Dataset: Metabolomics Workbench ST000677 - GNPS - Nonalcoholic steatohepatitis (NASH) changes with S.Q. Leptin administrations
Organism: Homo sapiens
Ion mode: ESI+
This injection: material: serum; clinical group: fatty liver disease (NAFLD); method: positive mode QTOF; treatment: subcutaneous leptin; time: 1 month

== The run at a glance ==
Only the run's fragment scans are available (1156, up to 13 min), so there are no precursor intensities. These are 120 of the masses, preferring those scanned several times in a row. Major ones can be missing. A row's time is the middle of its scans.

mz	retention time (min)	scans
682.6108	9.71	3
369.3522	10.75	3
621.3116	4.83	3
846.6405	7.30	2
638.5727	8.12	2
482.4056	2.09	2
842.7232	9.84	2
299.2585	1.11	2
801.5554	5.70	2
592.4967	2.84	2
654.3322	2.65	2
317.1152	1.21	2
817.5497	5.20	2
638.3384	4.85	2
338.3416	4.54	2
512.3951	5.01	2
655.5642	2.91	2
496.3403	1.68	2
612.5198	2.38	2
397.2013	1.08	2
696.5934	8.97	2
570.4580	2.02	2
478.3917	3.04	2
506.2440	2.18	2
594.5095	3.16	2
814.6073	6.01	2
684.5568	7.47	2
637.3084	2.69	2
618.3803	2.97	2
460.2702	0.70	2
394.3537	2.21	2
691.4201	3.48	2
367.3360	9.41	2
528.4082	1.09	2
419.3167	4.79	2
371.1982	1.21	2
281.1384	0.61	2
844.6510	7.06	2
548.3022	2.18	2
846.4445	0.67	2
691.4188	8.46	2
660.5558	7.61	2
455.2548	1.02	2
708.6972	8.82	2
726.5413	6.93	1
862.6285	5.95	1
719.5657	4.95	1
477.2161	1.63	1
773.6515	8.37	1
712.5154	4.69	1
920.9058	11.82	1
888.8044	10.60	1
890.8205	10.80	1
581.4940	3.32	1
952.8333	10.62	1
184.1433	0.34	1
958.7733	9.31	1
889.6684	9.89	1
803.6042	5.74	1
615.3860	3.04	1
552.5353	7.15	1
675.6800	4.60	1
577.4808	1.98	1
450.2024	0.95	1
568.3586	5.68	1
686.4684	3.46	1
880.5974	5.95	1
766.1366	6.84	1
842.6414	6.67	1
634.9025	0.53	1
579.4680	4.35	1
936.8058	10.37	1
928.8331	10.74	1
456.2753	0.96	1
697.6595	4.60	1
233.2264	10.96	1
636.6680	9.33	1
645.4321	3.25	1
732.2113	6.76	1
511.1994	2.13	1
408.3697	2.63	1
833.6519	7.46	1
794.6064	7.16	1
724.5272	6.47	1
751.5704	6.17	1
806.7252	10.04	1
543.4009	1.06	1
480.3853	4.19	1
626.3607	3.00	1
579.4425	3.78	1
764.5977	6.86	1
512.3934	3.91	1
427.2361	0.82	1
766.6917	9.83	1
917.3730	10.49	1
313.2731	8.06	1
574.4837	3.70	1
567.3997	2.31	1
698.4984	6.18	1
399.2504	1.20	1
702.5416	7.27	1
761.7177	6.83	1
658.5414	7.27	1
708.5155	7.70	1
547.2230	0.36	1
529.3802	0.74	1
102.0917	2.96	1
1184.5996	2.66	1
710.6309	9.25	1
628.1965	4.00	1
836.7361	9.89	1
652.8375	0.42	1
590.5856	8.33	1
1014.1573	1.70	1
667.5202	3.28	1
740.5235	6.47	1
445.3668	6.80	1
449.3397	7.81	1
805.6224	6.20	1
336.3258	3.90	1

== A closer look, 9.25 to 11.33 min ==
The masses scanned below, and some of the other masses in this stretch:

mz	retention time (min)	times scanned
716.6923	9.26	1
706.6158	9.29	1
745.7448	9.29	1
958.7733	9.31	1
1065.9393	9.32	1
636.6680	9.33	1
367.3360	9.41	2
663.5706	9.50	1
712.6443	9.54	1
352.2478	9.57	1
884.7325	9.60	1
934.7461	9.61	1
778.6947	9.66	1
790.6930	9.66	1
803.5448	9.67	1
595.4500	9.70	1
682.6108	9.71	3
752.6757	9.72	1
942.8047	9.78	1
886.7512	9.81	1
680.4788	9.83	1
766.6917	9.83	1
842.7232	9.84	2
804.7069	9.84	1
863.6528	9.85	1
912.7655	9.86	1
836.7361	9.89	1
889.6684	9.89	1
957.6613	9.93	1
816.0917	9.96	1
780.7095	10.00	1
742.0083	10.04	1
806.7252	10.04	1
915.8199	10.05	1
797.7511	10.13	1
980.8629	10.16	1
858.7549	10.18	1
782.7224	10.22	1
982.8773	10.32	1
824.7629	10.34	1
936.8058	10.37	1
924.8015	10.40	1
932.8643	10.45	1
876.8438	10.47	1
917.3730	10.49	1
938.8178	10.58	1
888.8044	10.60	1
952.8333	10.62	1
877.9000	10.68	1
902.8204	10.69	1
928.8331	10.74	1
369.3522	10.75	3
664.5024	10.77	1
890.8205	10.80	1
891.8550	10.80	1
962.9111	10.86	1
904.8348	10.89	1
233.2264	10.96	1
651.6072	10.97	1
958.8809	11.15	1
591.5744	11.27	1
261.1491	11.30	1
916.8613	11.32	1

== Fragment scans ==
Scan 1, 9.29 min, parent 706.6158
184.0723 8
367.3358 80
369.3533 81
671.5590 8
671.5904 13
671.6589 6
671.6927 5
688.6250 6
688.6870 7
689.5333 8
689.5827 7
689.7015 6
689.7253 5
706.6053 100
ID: [M+NH4]+ of CE 20:4;O, C47H76O3. This scan alone may not settle the call.
Fragment ions: 706.6053 = C47H80NO3+ precursor | 689.5827 = C47H77O3+ loss of NH3 | 369.3533 = C27H45+ | 367.3358 = C27H43+

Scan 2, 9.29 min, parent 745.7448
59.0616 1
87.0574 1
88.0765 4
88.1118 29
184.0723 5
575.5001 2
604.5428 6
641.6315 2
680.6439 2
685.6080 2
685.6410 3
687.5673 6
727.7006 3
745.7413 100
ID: Low-mass fragments fit 88.1118 C5H14N+, 88.0765 C4H10NO+.

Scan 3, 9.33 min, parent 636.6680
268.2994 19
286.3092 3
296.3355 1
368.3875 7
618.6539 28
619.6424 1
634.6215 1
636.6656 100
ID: [M+H]+ of C42H85NO2; a weak lead is N-[(2S,3R)-3-hydroxyoctadecan-2-yl]tetracosanamide, CCCCCCCCCCCCCCCCCCCCCCCC(=O)NC(C)C(O)CCCCCCCCCCCCCCC or something close to it.
Fragment ions: 636.6656 = C42H86NO2+ precursor | 618.6539 = C42H84NO+ loss of H2O | 368.3875 = C24H50NO+ | 286.3092 = C18H40NO+ | 268.2994 = C18H38N+

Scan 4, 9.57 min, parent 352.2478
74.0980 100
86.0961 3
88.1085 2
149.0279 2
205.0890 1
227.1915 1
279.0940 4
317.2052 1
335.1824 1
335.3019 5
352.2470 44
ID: Ion formula C20H34NO4+; adduct and structure open. This scan alone may not settle the call.

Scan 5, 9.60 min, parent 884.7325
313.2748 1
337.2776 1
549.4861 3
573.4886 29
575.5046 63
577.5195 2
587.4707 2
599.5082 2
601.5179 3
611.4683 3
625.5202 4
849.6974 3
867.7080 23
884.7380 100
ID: Tentative composition C55H98NO7+.
Fragment ions: 884.7380 = C55H98NO7+ precursor | 867.7080 = C55H95O7+ loss of NH3 | 849.6974 = C55H93O6+ loss of H2O + NH3 | 625.5202 = C41H69O4+ | 611.4683 = C39H63O5+ | 601.5179 = C39H69O4+ | 575.5046 = C37H67O4+ | 573.4886 = C37H65O4+ | 549.4861 = C35H65O4+

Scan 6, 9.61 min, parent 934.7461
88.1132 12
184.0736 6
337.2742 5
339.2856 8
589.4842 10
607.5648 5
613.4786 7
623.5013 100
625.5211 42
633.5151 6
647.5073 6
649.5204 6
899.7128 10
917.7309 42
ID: Tentative composition C59H100NO7+.
Fragment ions: 899.7128 = C59H95O6+ loss of H2O + NH3 | 649.5204 = C43H69O4+ | 623.5013 = C41H67O4+ | 613.4786 = C39H65O5+ | 607.5648 = C39H75O4+ | 589.4842 = C37H65O5+ | 337.2742 = C21H37O3+

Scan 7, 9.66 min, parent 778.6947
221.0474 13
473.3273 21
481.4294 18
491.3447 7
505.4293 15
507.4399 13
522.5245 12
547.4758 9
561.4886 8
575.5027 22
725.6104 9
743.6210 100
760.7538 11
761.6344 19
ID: Tentative composition C48H92NO6+. This scan alone may not settle the call.

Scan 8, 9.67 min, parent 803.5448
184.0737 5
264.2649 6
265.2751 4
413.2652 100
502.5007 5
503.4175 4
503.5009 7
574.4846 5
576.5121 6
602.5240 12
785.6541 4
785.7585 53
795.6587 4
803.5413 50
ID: Tentative composition C48H76NaO8+.
Fragment ions: 803.5413 = C48H76NaO8+ precursor | 413.2652 = C24H38NaO4+

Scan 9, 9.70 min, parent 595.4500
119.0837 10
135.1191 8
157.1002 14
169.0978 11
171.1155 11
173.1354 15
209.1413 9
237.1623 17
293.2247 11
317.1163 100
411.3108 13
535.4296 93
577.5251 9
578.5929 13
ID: Tentative composition C40H60NaO2+.
Fragment ions: 157.1002 = C12H13+

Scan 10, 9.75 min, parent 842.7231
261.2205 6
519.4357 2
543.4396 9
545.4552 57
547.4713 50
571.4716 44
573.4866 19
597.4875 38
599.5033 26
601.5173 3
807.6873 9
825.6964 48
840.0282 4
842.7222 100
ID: [M+NH4]+ of TG 50:5, C53H92O6 (rule-based lipid annotation).
Fragment ions: 842.7222 = C53H96NO6+ precursor | 825.6964 = C53H93O6+ loss of NH3 | 807.6873 = C53H91O5+ loss of H2O + NH3 | 601.5173 = C39H69O4+ | 599.5033 = C39H67O4+ | 597.4875 = C39H65O4+ | 573.4866 = C37H65O4+ | 571.4716 = C37H63O4+ | 547.4713 = C35H63O4+ | 545.4552 = C35H61O4+ | 543.4396 = C35H59O4+ | 261.2205 = C18H29O+

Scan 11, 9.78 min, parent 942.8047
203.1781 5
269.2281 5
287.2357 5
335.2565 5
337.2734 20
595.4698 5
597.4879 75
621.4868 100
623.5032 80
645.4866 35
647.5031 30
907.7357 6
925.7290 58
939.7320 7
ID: Tentative composition C57H109NNaO7+. This ion alone may not settle the call.

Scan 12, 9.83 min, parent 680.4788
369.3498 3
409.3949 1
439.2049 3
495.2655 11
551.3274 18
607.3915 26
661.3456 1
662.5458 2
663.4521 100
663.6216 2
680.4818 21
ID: Likely Tris(2,4-di-tert-butylphenyl)phosphate, CC(C)(C)c1ccc(OP(=O)(Oc2ccc(C(C)(C)C)cc2C(C)(C)C)Oc2ccc(C(C)(C)C)cc2C(C)(C)C)c(C(C)(C)C)c1 (C42H63O4P, [M+NH4]+).
Ranked candidates for C42H63O4P [M+NH4]+: Tris(2,4-di-tert-butylphenyl)phosphate, CC(C)(C)c1ccc(OP(=O)(Oc2ccc(C(C)(C)C)cc2C(C)(C)C)Oc2ccc(C(C)(C)C)cc2C(C)(C)C)c(C(C)(C)C)c1: 73% | tris(3,5-ditert-butylphenyl) phosphate, CC(C)(C)c1cc(OP(=O)(Oc2cc(C(C)(C)C)cc(C(C)(C)C)c2)Oc2cc(C(C)(C)C)cc(C(C)(C)C)c2)cc(C(C)(C)C)c1: 4% | none of these: 23%
Fragment ions: 680.4818 = C42H67NO4P+ precursor | 663.4521 = C42H64O4P+ loss of NH3 | 607.3915 = C38H56O4P+ loss of C4H11N | 551.3274 = C34H48O4P+ | 495.2655 = C30H40O4P+

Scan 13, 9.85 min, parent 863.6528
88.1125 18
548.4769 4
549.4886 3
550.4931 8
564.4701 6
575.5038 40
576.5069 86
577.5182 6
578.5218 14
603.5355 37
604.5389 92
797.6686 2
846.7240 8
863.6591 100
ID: Comes out with scan 10, and together they fit one molecule, C53H92O6, as [M+NH4]+ there and [M+K]+ here. That would make the ion C53H92KO6+.
Fragment ions: 863.6591 = C53H92KO6+ precursor | 604.5389 = C39H72O4+• | 603.5355 = C39H71O4+ | 578.5218 = C39H71K+• | 577.5182 = C37H69O4+ | 575.5038 = C37H67O4+

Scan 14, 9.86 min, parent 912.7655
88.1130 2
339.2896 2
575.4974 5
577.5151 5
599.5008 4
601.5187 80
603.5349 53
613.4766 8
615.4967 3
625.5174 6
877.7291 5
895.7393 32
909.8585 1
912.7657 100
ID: Tentative composition C57H102NO7+.
Fragment ions: 912.7657 = C57H102NO7+ precursor | 895.7393 = C57H99O7+ loss of NH3 | 877.7291 = C57H97O6+ loss of H2O + NH3 | 625.5174 = C41H69O4+ | 603.5349 = C39H71O4+ | 601.5187 = C39H69O4+ | 599.5008 = C39H67O4+

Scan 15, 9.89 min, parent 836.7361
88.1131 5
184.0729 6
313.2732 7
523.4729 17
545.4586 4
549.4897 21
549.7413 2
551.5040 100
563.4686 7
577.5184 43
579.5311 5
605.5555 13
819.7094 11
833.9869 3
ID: Tentative composition C51H98NO7+.
Fragment ions: 819.7094 = C51H95O7+ loss of NH3 | 579.5311 = C37H71O4+ | 577.5184 = C37H69O4+ | 563.4686 = C35H63O5+ | 551.5040 = C35H67O4+ | 549.4897 = C35H65O4+ | 523.4729 = C33H63O4+ | 313.2732 = C19H37O3+

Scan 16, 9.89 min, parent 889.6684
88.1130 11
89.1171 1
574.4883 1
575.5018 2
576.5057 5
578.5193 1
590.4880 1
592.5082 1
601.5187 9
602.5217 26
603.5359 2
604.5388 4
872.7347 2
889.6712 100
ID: Tentative composition C55H94KO6+.
Fragment ions: 889.6712 = C55H94KO6+ precursor | 604.5388 = C39H72O4+• | 603.5359 = C39H71O4+ | 602.5217 = C41H71K+• | 601.5187 = C39H69O4+ | 576.5057 = C39H69K+• | 575.5018 = C37H67O4+

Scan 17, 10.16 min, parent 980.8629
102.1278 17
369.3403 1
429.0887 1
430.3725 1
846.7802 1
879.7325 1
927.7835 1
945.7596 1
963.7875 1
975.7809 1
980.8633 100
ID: Tentative composition C63H114NO6+.

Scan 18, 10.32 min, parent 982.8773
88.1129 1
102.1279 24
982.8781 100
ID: Tentative composition C63H116NO6+.

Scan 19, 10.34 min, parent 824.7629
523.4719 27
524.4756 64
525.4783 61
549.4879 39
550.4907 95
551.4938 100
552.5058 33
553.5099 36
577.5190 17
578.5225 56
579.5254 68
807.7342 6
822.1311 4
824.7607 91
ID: Ion formula C51H100NO6+; adduct and structure open. What was isolated is the M+2 isotope of that ion.

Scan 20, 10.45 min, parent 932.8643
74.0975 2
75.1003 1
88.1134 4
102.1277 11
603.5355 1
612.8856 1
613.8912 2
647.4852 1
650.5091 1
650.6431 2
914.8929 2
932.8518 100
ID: Tentative composition C59H114NO6+. This scan alone may not settle the call.
Fragment ions: 650.6431 = C42H84NO3+ | 603.5355 = C39H71O4+

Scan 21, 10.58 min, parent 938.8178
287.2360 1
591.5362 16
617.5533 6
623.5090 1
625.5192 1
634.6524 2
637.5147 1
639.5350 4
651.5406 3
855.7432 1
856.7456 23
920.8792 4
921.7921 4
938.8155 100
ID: Ion formula C60H108NO6+; adduct and structure open. Likely class: Glycerolipids.
Fragment ions: 938.8155 = C60H108NO6+ precursor | 921.7921 = C60H105O6+ loss of NH3 | 651.5406 = C39H73NO6+• | 639.5350 = C42H71O4+ | 634.6524 = C42H84NO2+ | 625.5192 = C41H69O4+ | 591.5362 = C38H71O4+ | 287.2360 = C20H31O+

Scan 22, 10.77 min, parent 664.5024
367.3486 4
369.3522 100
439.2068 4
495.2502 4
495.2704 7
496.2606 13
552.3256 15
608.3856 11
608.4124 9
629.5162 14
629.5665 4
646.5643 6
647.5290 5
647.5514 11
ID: Tentative composition C39H70NO5S+. This scan alone may not settle the call.
Fragment ions: 369.3522 = C27H45+

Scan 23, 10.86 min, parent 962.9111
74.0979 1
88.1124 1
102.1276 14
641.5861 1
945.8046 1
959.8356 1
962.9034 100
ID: Low-mass fragments fit 102.1276 C6H16N+, 88.1124 C5H14N+.

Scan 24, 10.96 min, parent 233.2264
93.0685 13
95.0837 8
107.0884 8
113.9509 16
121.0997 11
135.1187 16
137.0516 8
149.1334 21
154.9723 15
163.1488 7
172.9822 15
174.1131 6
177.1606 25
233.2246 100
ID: Tentative composition C17H29+. The call may need more than this one scan.

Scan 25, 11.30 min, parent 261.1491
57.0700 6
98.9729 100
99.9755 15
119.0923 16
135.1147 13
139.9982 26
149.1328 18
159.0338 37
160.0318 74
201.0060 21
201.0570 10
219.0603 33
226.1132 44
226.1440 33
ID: Low-mass fragments fit 149.1328 C11H17+, 57.0700 C4H9+.

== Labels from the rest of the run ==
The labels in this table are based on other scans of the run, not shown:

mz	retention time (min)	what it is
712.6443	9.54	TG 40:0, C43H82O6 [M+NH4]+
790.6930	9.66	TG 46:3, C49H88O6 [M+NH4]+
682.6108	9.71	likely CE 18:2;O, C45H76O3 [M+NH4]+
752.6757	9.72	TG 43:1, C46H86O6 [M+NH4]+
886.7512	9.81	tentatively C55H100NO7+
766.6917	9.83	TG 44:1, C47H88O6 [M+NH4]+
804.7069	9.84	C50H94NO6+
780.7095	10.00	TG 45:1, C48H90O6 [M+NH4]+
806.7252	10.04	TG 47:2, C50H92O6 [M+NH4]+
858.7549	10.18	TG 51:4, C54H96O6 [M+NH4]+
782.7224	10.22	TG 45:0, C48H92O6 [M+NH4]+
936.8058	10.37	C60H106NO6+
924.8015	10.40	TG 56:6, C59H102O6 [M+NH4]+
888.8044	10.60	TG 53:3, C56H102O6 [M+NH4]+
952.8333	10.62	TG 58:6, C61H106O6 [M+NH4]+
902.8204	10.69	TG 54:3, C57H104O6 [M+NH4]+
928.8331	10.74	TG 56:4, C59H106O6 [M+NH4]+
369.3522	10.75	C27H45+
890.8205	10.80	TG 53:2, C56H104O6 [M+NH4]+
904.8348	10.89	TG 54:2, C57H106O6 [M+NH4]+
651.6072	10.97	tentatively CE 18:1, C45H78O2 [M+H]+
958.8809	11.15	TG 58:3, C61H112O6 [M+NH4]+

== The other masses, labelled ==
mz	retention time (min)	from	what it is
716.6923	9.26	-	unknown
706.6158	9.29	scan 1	likely CE 20:4;O, C47H76O3 [M+NH4]+
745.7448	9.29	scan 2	unknown
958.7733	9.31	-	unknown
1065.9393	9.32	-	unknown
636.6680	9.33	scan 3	tentatively N-[(2S,3R)-3-hydroxyoctadecan-2-yl]tetracosanamide or an isomer, C42H85NO2 [M+H]+
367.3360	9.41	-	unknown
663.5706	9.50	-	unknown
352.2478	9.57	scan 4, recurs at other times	probably C20H34NO4+ (perhaps background, or a peak's tail)
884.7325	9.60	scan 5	tentatively C55H98NO7+
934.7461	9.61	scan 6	tentatively C59H100NO7+
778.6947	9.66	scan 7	tentatively C48H92NO6+
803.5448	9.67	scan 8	tentatively C48H76NaO8+
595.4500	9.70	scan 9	tentatively C40H60NaO2+
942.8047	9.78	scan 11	tentatively C57H109NNaO7+
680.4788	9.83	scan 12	likely Tris(2,4-di-tert-butylphenyl)phosphate, C42H63O4P [M+NH4]+, usually a lab contaminant
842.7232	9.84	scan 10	TG 50:5, C53H92O6 [M+NH4]+
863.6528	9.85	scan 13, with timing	probably [M+K]+ of the molecule that gives 842.7232 (TG 50:5)
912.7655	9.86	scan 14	tentatively C57H102NO7+
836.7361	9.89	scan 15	tentatively C51H98NO7+
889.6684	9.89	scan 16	tentatively C55H94KO6+
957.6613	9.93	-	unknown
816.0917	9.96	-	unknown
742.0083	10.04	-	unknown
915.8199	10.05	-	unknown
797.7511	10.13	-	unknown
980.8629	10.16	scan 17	tentatively C63H114NO6+
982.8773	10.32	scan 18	tentatively C63H116NO6+
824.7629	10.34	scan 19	perhaps an isotope peak of C51H100NO6+
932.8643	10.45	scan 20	tentatively C59H114NO6+
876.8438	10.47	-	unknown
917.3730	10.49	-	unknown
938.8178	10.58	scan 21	C60H108NO6+
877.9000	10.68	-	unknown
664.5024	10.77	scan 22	tentatively C39H70NO5S+
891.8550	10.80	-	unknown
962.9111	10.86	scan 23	unknown
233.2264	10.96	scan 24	tentatively C17H29+
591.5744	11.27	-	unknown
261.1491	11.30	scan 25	unknown
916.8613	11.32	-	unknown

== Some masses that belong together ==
- At 9.84 min, 2 masses probably come from one molecule, TG 50:5 (C53H92O6): 842.7232 [M+NH4]+ and 863.6528 [M+K]+.